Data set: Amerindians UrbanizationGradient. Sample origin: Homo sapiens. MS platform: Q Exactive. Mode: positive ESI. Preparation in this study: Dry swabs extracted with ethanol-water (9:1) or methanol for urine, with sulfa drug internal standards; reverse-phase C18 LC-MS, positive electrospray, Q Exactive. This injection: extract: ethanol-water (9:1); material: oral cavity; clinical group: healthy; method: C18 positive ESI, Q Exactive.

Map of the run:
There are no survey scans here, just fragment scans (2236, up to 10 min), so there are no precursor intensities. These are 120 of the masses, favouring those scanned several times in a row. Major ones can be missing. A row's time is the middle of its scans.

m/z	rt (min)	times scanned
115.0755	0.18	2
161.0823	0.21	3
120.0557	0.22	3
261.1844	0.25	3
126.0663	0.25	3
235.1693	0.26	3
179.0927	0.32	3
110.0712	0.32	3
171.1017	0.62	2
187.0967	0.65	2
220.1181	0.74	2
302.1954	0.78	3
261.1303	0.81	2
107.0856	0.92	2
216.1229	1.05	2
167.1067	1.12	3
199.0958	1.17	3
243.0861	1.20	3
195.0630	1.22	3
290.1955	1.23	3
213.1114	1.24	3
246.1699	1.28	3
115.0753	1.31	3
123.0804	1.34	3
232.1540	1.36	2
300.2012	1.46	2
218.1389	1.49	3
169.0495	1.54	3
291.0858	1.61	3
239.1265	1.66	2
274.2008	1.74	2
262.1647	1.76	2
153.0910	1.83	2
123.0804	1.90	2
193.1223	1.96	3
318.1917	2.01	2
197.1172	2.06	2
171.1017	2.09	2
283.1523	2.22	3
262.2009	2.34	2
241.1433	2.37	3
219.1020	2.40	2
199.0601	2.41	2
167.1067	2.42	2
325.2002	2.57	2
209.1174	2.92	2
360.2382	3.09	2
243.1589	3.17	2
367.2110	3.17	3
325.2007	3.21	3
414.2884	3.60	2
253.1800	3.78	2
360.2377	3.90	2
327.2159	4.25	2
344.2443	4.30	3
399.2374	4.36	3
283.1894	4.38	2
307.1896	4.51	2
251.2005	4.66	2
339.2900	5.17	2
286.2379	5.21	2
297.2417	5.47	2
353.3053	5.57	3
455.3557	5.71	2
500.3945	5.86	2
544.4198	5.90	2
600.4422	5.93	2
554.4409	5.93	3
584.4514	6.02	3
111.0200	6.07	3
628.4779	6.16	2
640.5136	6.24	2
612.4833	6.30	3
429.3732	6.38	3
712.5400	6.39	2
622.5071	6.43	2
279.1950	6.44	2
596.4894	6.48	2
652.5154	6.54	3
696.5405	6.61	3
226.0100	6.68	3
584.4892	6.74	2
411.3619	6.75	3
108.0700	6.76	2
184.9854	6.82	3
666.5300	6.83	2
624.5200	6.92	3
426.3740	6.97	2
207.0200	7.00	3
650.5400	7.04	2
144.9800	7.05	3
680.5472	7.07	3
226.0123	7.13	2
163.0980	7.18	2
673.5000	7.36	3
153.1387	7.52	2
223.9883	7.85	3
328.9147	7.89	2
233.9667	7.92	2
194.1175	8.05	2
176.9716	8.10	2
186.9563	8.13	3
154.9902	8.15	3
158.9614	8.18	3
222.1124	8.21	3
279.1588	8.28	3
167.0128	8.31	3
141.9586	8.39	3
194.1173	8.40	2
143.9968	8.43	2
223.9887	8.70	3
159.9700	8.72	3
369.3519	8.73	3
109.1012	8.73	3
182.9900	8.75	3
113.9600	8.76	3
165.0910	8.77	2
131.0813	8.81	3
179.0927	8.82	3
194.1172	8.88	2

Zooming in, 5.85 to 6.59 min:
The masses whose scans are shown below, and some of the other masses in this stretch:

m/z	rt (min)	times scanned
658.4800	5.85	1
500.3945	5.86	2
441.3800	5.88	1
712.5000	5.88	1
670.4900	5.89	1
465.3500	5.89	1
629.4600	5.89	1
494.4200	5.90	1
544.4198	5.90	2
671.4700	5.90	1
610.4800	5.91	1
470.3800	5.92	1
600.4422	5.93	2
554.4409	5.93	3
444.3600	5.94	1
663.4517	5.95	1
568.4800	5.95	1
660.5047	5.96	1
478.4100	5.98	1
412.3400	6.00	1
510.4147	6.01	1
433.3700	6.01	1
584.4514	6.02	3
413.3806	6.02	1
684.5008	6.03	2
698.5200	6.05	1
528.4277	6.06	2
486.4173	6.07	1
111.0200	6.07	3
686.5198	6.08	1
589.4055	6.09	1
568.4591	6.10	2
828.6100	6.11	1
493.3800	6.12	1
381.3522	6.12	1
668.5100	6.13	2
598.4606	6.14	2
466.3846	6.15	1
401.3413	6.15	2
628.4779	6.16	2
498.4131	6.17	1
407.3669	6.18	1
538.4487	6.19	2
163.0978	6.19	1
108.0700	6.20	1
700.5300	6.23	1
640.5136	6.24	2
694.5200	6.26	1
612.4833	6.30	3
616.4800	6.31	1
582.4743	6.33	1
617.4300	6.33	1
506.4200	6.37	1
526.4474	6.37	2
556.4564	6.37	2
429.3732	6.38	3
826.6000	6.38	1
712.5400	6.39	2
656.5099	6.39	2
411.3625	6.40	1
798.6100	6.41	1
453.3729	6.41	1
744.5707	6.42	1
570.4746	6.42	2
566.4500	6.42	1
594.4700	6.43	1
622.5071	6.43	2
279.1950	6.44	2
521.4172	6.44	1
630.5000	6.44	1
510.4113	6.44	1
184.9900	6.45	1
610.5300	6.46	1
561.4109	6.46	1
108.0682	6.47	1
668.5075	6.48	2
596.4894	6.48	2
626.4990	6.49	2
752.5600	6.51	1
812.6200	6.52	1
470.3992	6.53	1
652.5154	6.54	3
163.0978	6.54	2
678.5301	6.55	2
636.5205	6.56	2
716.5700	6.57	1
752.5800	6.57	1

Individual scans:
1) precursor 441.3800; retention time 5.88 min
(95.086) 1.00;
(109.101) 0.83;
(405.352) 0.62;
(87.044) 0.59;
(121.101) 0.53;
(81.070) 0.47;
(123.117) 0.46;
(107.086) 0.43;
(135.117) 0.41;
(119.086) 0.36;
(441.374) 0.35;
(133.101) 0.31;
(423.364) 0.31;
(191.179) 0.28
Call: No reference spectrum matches. No formula scored well. Small ions: 135.117 C10H15+, 123.117 C9H15+, 119.086 C9H11+, 109.101 C8H13+, 107.086 C8H11+, 95.086 C7H11+, 87.044 C4H7O2+, 81.070 C6H9+.

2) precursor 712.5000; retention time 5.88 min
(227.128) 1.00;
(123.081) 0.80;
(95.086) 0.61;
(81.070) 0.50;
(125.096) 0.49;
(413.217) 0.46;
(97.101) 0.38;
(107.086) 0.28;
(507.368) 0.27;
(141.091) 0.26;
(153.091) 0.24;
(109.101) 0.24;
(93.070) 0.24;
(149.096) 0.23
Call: Best ion formula, uncertain: C39H70NO10+.
Peak assignments:
- m/z 81.070 C6H9+
- m/z 93.070 C7H9+
- m/z 95.086 C7H11+
- m/z 97.101 C7H13+
- m/z 107.086 C8H11+
- m/z 109.101 C8H13+
- m/z 141.091 C8H13O2+
- m/z 153.091 C9H13O2+
- m/z 227.128 C12H19O4+
- m/z 413.217 C21H33O8+
- m/z 507.368 C30H51O6+

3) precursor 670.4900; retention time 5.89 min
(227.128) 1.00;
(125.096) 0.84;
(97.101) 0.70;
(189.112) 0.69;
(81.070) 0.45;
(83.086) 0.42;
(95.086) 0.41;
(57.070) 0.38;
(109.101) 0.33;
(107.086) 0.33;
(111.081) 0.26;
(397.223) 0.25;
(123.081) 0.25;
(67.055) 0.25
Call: Best ion formula, uncertain: C37H68NO9+. This ion alone may not settle the call.
Peak assignments:
- m/z 57.070 C4H9+
- m/z 67.055 C5H7+
- m/z 81.070 C6H9+
- m/z 83.086 C6H11+
- m/z 95.086 C7H11+
- m/z 97.101 C7H13+
- m/z 107.086 C8H11+
- m/z 109.101 C8H13+
- m/z 111.081 C7H11O+
- m/z 189.112 C9H17O4+
- m/z 227.128 C12H19O4+
- m/z 397.223 C21H33O7+

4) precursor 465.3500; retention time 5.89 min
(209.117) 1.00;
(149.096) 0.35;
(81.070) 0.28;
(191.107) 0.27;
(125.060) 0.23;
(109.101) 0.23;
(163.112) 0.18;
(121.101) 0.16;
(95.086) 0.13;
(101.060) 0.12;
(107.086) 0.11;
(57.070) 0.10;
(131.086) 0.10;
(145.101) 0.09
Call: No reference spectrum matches. Ranked ion formulas (unconfirmed): C28H50O3P+, score 0.16. Small ions: 145.101 C11H13+, 131.086 C10H11+, 109.101 C8H13+, 107.086 C8H11+, 95.086 C7H11+, 81.070 C6H9+, 57.070 C4H9+.

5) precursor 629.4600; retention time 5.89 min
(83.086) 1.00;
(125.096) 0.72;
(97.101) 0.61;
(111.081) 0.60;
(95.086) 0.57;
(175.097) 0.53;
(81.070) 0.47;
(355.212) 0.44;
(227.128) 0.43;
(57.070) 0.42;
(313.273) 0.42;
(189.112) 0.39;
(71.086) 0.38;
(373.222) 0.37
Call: Best ion formula, uncertain: C35H65O9+. This ion alone may not settle the call.
Peak assignments:
- m/z 57.070 C4H9+
- m/z 71.086 C5H11+
- m/z 81.070 C6H9+
- m/z 83.086 C6H11+
- m/z 95.086 C7H11+
- m/z 97.101 C7H13+
- m/z 111.081 C7H11O+
- m/z 175.097 C8H15O4+
- m/z 189.112 C9H17O4+
- m/z 227.128 C12H19O4+
- m/z 313.273 C19H37O3+
- m/z 355.212 C19H31O6+
- m/z 373.222 C19H33O7+

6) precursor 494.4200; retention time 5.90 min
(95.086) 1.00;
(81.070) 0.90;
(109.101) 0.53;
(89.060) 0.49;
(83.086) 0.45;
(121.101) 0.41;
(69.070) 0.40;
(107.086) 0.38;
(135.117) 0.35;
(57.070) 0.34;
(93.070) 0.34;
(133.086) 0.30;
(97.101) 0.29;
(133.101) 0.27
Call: Best ion formula, uncertain: C30H56NO4+.
Chance of each structure for C30H52O4 [M+NH4]+:
- 0.07 CC(C)=CCCC(C)=CCCC(C)=CCCC(O)C1(C)CCC(C2(C)CCC(C(C)(C)O)O2)O1
- 0.07 CC(C)=CCCC(C)=CCCC(C)(O)C1CCC(C2(C)CCC(C(C)(O)CCC=C(C)C)O2)O1
- 0.86 other
Peak assignments:
- m/z 57.070 C4H9+
- m/z 69.070 C5H9+
- m/z 81.070 C6H9+
- m/z 83.086 C6H11+
- m/z 93.070 C7H9+
- m/z 95.086 C7H11+
- m/z 97.101 C7H13+
- m/z 107.086 C8H11+
- m/z 109.101 C8H13+
- m/z 135.117 C10H15+

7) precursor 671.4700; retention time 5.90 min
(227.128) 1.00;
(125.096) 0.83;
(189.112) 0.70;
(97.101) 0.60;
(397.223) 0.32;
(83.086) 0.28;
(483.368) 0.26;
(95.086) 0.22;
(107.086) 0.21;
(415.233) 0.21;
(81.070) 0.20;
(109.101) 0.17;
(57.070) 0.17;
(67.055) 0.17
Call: Best ion formula, uncertain: C37H67O10+.
Peak assignments:
- m/z 57.070 C4H9+
- m/z 67.055 C5H7+
- m/z 81.070 C6H9+
- m/z 83.086 C6H11+
- m/z 95.086 C7H11+
- m/z 97.101 C7H13+
- m/z 107.086 C8H11+
- m/z 109.101 C8H13+
- m/z 189.112 C9H17O4+
- m/z 227.128 C12H19O4+
- m/z 397.223 C21H33O7+
- m/z 415.233 C21H35O8+
- m/z 483.368 C28H51O6+

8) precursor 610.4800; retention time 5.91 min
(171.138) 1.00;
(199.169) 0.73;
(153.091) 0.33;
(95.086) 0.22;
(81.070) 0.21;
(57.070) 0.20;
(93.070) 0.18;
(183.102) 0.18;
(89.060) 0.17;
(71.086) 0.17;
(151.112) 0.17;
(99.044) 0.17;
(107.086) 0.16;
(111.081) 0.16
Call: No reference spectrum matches. Ranked ion formulas (unconfirmed): C32H69NO7P+, score 0.25; C39H64NO4+, score 0.16. Small ions: 111.081 C7H11O+, 107.086 C8H11+, 99.044 C5H7O2+, 95.086 C7H11+, 93.070 C7H9+, 89.060 C4H9O2+, 81.070 C6H9+, 71.086 C5H11+, 57.070 C4H9+. Possible markers: 89.060 (polyethylene glycol unit).

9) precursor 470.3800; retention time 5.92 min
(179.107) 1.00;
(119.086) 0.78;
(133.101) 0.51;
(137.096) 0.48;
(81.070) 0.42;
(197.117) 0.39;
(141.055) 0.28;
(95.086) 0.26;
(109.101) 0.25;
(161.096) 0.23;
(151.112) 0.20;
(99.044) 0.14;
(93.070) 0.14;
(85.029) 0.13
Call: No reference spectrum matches. No formula scored well. Small ions: 151.112 C10H15O+, 119.086 C9H11+, 109.101 C8H13+, 95.086 C7H11+, 93.070 C7H9+, 85.029 C4H5O2+, 81.070 C6H9+.

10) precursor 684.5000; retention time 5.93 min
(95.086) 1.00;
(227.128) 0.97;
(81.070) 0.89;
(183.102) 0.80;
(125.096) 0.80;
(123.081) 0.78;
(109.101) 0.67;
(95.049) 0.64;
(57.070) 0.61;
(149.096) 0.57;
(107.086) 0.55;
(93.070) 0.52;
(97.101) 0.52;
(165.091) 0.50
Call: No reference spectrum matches. Ranked ion formulas (unconfirmed): C45H66NO4+, score 0.17. Small ions: 109.101 C8H13+, 107.086 C8H11+, 97.101 C7H13+, 95.086 C7H11+, 93.070 C7H9+, 81.070 C6H9+, 57.070 C4H9+.

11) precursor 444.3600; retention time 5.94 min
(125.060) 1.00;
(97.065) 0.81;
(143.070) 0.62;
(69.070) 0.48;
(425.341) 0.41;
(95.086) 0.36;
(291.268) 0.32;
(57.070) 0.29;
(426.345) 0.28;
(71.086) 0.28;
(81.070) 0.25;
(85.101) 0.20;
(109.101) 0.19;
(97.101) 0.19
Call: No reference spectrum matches. Ranked ion formulas (unconfirmed): C25H51NO3P+, score 0.31. Small ions: 109.101 C8H13+, 97.101 C7H13+, 95.086 C7H11+, 85.101 C6H13+, 81.070 C6H9+, 71.086 C5H11+, 69.070 C5H9+, 57.070 C4H9+.

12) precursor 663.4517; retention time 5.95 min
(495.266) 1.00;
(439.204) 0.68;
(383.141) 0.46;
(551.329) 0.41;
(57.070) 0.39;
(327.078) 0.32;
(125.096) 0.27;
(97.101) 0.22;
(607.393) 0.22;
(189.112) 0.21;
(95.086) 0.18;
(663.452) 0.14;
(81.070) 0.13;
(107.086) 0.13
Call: [M+H]+ of C42H63O4P; best candidate, uncertain: Tris(2,4-di-tert-butylphenyl)phosphate, CC(C)(C)c1ccc(OP(=O)(Oc2ccc(C(C)(C)C)cc2C(C)(C)C)Oc2ccc(C(C)(C)C)cc2C(C)(C)C)c(C(C)(C)C)c1.
Chance of each structure for C42H63O4P [M+H]+:
- 0.52 Tris(2,4-di-tert-butylphenyl)phosphate, CC(C)(C)c1ccc(OP(=O)(Oc2ccc(C(C)(C)C)cc2C(C)(C)C)Oc2ccc(C(C)(C)C)cc2C(C)(C)C)c(C(C)(C)C)c1
- 0.11 tris(3,5-ditert-butylphenyl) phosphate, CC(C)(C)c1cc(OP(=O)(Oc2cc(C(C)(C)C)cc(C(C)(C)C)c2)Oc2cc(C(C)(C)C)cc(C(C)(C)C)c2)cc(C(C)(C)C)c1
- 0.05 tris(2,5-ditert-butylphenyl) phosphate, CC(C)(C)c1ccc(C(C)(C)C)c(OP(=O)(Oc2cc(C(C)(C)C)ccc2C(C)(C)C)Oc2cc(C(C)(C)C)ccc2C(C)(C)C)c1
- 0.03 tris(3,4-ditert-butylphenyl) phosphate, CC(C)(C)c1ccc(OP(=O)(Oc2ccc(C(C)(C)C)c(C(C)(C)C)c2)Oc2ccc(C(C)(C)C)c(C(C)(C)C)c2)cc1C(C)(C)C
- 0.29 other
Peak assignments:
- m/z 57.070 C4H9+
- m/z 81.070 C6H9+
- m/z 95.086 C7H11+
- m/z 97.101 C7H13+
- m/z 107.086 C8H11+
- m/z 327.078 C18H16O4P+
- m/z 383.141 C22H24O4P+
- m/z 439.204 C26H32O4P+
- m/z 495.266 C30H40O4P+
- m/z 551.329 C34H48O4P+
- m/z 607.393 C38H56O4P+ (loss of C4H8)
- m/z 663.452 precursor

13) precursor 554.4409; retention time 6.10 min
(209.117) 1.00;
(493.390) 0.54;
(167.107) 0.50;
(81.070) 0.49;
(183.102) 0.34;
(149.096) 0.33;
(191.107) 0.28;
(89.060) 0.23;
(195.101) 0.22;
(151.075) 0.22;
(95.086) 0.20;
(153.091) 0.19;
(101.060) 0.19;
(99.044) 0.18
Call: Best ion formula, uncertain: C32H60NO6+. This ion alone may not settle the call.
Peak assignments:
- m/z 81.070 C6H9+
- m/z 95.086 C7H11+
- m/z 99.044 C5H7O2+
- m/z 101.060 C5H9O2+
- m/z 151.075 C9H11O2+
- m/z 153.091 C9H13O2+
- m/z 167.107 C10H15O2+
- m/z 183.102 C10H15O3+
- m/z 191.107 C12H15O2+
- m/z 195.101 C11H15O3+
- m/z 209.117 C12H17O3+
- m/z 493.390 C30H53O5+ (loss of C2H7NO)

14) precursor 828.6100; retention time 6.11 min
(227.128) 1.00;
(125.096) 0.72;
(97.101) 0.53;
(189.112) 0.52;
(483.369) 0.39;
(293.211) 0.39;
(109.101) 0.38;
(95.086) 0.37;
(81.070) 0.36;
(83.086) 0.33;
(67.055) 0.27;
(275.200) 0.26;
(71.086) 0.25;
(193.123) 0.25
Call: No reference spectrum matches. No formula scored well. Small ions: 109.101 C8H13+, 97.101 C7H13+, 95.086 C7H11+, 83.086 C6H11+, 81.070 C6H9+, 71.086 C5H11+, 67.055 C5H7+.

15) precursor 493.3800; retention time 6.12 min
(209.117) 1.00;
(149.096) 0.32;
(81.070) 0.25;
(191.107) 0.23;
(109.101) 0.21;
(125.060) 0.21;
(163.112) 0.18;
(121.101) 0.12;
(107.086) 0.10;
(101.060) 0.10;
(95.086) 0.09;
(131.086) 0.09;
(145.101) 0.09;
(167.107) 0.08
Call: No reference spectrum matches. Ranked ion formulas (unconfirmed): C30H54O3P+, score 0.25. Small ions: 145.101 C11H13+, 131.086 C10H11+, 109.101 C8H13+, 107.086 C8H11+, 95.086 C7H11+, 81.070 C6H9+.

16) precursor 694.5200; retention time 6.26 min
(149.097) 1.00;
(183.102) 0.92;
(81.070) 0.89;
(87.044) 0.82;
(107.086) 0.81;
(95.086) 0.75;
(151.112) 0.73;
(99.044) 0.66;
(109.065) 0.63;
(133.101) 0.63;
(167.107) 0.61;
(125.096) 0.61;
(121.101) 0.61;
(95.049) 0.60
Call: Best ion formula, uncertain: C38H73NNaO8+. This ion alone may not settle the call.
Peak assignments:
- m/z 81.070 C6H9+
- m/z 87.044 C4H7O2+
- m/z 95.049 C6H7O+
- m/z 95.086 C7H11+
- m/z 99.044 C5H7O2+
- m/z 107.086 C8H11+
- m/z 109.065 C7H9O+
- m/z 151.112 C10H15O+
- m/z 167.107 C10H15O2+
- m/z 183.102 C10H15O3+

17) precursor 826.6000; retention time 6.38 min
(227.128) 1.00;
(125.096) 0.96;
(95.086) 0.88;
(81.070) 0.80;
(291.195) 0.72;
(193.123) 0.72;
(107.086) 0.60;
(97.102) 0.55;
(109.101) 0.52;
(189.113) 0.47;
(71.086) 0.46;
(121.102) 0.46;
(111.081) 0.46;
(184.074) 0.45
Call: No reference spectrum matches. No formula scored well. Small ions: 109.101 C8H13+, 107.086 C8H11+, 97.102 C7H13+, 95.086 C7H11+, 81.070 C6H9+, 71.086 C5H11+.

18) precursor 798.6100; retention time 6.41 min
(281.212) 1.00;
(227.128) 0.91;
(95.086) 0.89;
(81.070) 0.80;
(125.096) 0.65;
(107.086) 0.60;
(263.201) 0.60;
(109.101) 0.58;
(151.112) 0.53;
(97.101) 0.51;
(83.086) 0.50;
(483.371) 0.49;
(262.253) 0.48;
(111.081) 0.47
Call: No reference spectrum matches. No formula scored well. Small ions: 151.112 C10H15O+, 111.081 C7H11O+, 109.101 C8H13+, 107.086 C8H11+, 97.101 C7H13+, 95.086 C7H11+, 83.086 C6H11+, 81.070 C6H9+.

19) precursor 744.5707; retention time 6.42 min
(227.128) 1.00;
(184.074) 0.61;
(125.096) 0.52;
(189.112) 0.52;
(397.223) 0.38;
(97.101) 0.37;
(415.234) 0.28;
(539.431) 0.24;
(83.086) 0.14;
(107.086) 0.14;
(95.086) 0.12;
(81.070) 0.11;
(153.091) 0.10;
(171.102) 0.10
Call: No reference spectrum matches. No formula scored well. Small ions: 171.102 C9H15O3+, 107.086 C8H11+, 97.101 C7H13+, 95.086 C7H11+, 83.086 C6H11+, 81.070 C6H9+.

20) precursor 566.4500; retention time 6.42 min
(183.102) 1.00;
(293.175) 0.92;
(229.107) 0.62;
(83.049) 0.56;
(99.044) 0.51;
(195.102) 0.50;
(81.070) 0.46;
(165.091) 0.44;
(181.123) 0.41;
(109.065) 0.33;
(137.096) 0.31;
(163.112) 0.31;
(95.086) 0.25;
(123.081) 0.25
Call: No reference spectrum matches. No formula scored well. Small ions: 163.112 C11H15O+, 137.096 C9H13O+, 109.065 C7H9O+, 99.044 C5H7O2+, 95.086 C7H11+, 83.049 C5H7O+, 81.070 C6H9+.

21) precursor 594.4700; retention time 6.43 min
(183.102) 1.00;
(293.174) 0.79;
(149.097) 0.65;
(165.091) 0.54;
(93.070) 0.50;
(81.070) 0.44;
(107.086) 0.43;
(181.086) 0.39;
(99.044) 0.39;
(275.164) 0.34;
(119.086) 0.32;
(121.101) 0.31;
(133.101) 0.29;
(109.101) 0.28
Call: C35H64NO6+; most likely C35H60O6 as [M+NH4]+. No structure assigned. A better scan would help confirm this.
Peak assignments:
- m/z 81.070 C6H9+
- m/z 93.070 C7H9+
- m/z 99.044 C5H7O2+
- m/z 107.086 C8H11+
- m/z 109.101 C8H13+
- m/z 119.086 C9H11+
- m/z 165.091 C10H13O2+
- m/z 181.086 C10H13O3+
- m/z 183.102 C10H15O3+
- m/z 275.164 C17H23O3+
- m/z 293.174 C17H25O4+

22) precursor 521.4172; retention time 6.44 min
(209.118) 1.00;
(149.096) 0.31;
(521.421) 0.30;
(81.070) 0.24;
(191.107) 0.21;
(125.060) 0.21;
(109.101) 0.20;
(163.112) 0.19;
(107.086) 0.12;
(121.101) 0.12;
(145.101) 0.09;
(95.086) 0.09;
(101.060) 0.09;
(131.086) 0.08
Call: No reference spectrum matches. Ranked ion formulas (unconfirmed): C27H57N2O7+, score 0.31; C32H57O5+, score 0.30. Small ions: 163.112 C11H15O+, 145.101 C11H13+, 131.086 C10H11+, 125.060 C7H9O2+, 109.101 C8H13+, 107.086 C8H11+, 101.060 C5H9O2+, 95.086 C7H11+, 81.070 C6H9+.

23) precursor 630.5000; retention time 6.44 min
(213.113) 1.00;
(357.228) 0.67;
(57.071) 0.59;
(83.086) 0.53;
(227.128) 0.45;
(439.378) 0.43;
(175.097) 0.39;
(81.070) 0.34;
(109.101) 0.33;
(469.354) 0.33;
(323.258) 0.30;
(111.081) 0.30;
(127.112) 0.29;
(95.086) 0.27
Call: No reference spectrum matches. No formula scored well. Small ions: 127.112 C8H15O+, 111.081 C7H11O+, 109.101 C8H13+, 95.086 C7H11+, 83.086 C6H11+, 81.070 C6H9+, 57.071 C4H9+.

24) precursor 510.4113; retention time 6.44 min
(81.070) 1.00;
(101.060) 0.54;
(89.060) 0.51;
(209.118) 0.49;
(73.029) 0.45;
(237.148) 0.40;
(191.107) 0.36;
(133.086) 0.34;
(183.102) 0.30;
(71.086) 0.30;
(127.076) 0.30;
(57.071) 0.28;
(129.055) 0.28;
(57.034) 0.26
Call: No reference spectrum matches. No formula scored well. Small ions: 129.055 C6H9O3+, 127.076 C7H11O2+, 101.060 C5H9O2+, 89.060 C4H9O2+, 81.070 C6H9+, 73.029 C3H5O2+, 71.086 C5H11+, 57.071 C4H9+, 57.034 C3H5O+. Possible markers: 89.060 (polyethylene glycol unit).

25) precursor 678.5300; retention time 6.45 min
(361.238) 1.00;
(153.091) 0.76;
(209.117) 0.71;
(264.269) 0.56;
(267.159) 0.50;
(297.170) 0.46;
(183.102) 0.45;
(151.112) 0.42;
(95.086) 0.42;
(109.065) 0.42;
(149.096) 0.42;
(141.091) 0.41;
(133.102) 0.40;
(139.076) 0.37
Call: Best ion formula, uncertain: C40H72NO7+.
Peak assignments:
- m/z 95.086 C7H11+
- m/z 109.065 C7H9O+
- m/z 139.076 C8H11O2+
- m/z 141.091 C8H13O2+
- m/z 151.112 C10H15O+
- m/z 153.091 C9H13O2+
- m/z 183.102 C10H15O3+
- m/z 209.117 C12H17O3+
- m/z 264.269 C18H34N+
- m/z 267.159 C15H23O4+
- m/z 297.170 C16H25O5+
- m/z 361.238 C22H33O4+

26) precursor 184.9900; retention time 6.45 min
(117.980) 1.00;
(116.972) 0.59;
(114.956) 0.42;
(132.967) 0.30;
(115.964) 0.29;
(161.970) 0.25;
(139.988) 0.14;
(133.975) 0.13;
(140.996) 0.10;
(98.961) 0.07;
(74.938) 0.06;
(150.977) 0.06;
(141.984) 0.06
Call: Likely inorganic or metal-containing ion.

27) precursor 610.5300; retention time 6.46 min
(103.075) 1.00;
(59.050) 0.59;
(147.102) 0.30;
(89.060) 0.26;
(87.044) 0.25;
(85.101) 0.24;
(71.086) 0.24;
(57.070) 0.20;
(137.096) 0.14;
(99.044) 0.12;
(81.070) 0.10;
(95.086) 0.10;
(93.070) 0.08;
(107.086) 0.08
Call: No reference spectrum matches. Ranked ion formulas (unconfirmed): C37H73NO3P+, score 0.10. Small ions: 137.096 C9H13O+, 107.086 C8H11+, 103.075 C5H11O2+, 99.044 C5H7O2+, 95.086 C7H11+, 93.070 C7H9+, 89.060 C4H9O2+, 87.044 C4H7O2+, 85.101 C6H13+, 81.070 C6H9+, 71.086 C5H11+, 59.050 C3H7O+, 57.070 C4H9+. Possible markers: 89.060 (polyethylene glycol unit).

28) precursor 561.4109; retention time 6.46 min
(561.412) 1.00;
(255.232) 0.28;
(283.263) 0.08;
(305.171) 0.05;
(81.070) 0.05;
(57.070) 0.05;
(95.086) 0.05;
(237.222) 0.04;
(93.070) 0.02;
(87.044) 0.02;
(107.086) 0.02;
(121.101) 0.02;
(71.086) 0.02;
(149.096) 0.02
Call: Best ion formula, uncertain: C32H58NaO6+. A better scan would help confirm this.
Peak assignments:
- m/z 57.070 C4H9+
- m/z 71.086 C5H11+
- m/z 81.070 C6H9+
- m/z 87.044 C4H7O2+
- m/z 93.070 C7H9+
- m/z 95.086 C7H11+
- m/z 107.086 C8H11+
- m/z 237.222 C16H29O+
- m/z 255.232 C16H31O2+
- m/z 283.263 C18H35O2+
- m/z 561.412 precursor

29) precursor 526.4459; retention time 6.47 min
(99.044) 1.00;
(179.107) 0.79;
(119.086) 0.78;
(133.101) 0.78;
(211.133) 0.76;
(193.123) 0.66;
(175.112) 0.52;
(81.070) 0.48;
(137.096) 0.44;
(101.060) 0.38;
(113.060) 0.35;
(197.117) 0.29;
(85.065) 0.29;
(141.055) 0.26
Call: Best ion formula, uncertain: C31H60NO5+.
Peak assignments:
- m/z 81.070 C6H9+
- m/z 85.065 C5H9O+
- m/z 99.044 C5H7O2+
- m/z 101.060 C5H9O2+
- m/z 113.060 C6H9O2+
- m/z 119.086 C9H11+
- m/z 137.096 C9H13O+
- m/z 141.055 C7H9O3+
- m/z 175.112 C12H15O+
- m/z 179.107 C11H15O2+
- m/z 193.123 C12H17O2+
- m/z 197.117 C11H17O3+
- m/z 211.133 C12H19O3+

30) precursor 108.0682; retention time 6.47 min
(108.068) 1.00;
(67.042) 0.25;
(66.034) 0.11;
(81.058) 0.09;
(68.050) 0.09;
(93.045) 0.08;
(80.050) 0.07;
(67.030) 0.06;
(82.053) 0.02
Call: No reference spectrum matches. No formula scored well. Losses from the precursor: HCN to 81.058. Small ions: 93.045 C5H5N2+, 80.050 C5H6N+, 68.050 C4H6N+, 67.030 C3H3N2+, 66.034 C4H4N+.

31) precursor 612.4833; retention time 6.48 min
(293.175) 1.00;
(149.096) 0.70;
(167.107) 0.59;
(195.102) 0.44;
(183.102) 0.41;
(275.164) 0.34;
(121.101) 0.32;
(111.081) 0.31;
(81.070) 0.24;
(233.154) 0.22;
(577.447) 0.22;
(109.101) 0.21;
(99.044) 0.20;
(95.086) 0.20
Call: Best ion formula, uncertain: C35H66NO7+. This ion alone may not settle the call.
Peak assignments:
- m/z 81.070 C6H9+
- m/z 95.086 C7H11+
- m/z 99.044 C5H7O2+
- m/z 109.101 C8H13+
- m/z 111.081 C7H11O+
- m/z 167.107 C10H15O2+
- m/z 183.102 C10H15O3+
- m/z 195.102 C11H15O3+
- m/z 233.154 C15H21O2+
- m/z 275.164 C17H23O3+
- m/z 293.175 C17H25O4+
- m/z 577.447 C35H61O6+ (loss of H2O + NH3)

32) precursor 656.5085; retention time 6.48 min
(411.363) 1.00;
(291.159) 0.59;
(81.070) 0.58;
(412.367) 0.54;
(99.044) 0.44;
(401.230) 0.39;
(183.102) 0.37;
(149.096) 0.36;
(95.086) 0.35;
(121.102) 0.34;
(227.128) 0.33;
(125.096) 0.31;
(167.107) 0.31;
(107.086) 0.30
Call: The ion is C37H70NO8+. Likely class: Fatty Acyls. A better scan would help confirm this.
Peak assignments:
- m/z 81.070 C6H9+
- m/z 95.086 C7H11+
- m/z 99.044 C5H7O2+
- m/z 107.086 C8H11+
- m/z 167.107 C10H15O2+
- m/z 183.102 C10H15O3+
- m/z 227.128 C12H19O4+
- m/z 291.159 C17H23O4+

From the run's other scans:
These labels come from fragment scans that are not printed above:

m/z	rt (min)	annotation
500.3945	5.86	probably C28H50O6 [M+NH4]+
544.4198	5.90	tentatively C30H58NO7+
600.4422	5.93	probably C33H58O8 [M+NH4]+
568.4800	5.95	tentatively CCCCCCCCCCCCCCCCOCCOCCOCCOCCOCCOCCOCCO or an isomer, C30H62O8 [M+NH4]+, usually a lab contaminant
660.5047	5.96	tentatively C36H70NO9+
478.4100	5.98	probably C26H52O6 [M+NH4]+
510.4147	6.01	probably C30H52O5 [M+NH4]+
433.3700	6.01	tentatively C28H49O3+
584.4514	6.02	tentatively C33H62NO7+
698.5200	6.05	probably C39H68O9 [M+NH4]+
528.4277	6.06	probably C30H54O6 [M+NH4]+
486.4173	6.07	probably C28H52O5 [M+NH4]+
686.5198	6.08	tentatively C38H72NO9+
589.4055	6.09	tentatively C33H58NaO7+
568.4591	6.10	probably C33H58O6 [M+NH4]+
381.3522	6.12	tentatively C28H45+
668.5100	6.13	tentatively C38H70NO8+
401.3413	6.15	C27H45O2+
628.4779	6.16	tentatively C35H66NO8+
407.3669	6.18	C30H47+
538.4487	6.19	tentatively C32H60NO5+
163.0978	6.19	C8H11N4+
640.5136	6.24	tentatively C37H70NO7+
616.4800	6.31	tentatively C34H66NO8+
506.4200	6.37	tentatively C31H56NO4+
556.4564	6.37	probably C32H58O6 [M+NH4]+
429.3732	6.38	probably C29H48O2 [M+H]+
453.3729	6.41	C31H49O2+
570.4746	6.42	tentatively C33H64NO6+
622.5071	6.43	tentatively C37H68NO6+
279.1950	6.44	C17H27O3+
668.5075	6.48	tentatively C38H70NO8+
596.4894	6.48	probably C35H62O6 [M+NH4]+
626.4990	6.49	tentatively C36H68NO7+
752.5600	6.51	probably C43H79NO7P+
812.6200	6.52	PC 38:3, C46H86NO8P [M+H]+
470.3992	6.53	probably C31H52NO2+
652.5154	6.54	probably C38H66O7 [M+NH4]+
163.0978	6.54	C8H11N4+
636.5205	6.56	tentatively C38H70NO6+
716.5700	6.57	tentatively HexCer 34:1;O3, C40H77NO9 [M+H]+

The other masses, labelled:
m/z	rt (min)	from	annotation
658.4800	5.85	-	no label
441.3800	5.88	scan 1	no label
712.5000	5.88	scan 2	tentatively C39H70NO10+
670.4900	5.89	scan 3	tentatively C37H68NO9+
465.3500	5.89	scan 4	no label
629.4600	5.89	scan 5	tentatively C35H65O9+
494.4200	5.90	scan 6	tentatively C30H56NO4+
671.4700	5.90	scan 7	tentatively C37H67O10+
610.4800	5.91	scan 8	no label
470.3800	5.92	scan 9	no label
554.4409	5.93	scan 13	tentatively C32H60NO6+
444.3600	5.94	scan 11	no label
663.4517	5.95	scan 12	tentatively Tris(2,4-di-tert-butylphenyl)phosphate, C42H63O4P [M+H]+, usually a lab contaminant
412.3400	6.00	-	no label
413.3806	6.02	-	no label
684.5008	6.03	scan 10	no label
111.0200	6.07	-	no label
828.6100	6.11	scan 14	no label
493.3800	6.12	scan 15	no label
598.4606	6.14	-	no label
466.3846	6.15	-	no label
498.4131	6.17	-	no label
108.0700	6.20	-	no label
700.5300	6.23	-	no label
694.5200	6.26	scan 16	tentatively C38H73NNaO8+
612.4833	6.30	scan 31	tentatively C35H66NO7+
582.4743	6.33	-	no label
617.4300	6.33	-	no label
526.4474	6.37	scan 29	tentatively C31H60NO5+
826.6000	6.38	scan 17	no label
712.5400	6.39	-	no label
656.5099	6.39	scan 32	probably C37H70NO8+
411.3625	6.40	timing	probably [M+H-H2O]+ of the molecule that gives 429.3732 (C29H48O2)
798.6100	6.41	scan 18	no label
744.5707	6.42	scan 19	no label
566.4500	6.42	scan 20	no label
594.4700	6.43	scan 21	probably C35H60O6 [M+NH4]+
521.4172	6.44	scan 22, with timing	probably [M+H-H2O]+ of the molecule that gives 556.4564 (C32H58O6)
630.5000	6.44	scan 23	no label
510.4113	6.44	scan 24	no label
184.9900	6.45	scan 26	probably an inorganic or metal-containing ion
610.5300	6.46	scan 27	no label
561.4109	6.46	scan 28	tentatively C32H58NaO6+
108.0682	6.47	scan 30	no label
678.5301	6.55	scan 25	tentatively C40H72NO7+
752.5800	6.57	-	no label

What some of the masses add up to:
- At 6.37 min, 2 masses probably come from one molecule, C32H58O6: 556.4564 [M+NH4]+ and 521.4172 [M+H-H2O]+.
- At 6.38 min, 2 masses probably come from one molecule, C29H48O2: 429.3732 [M+H]+ and 411.3625 [M+H-H2O]+.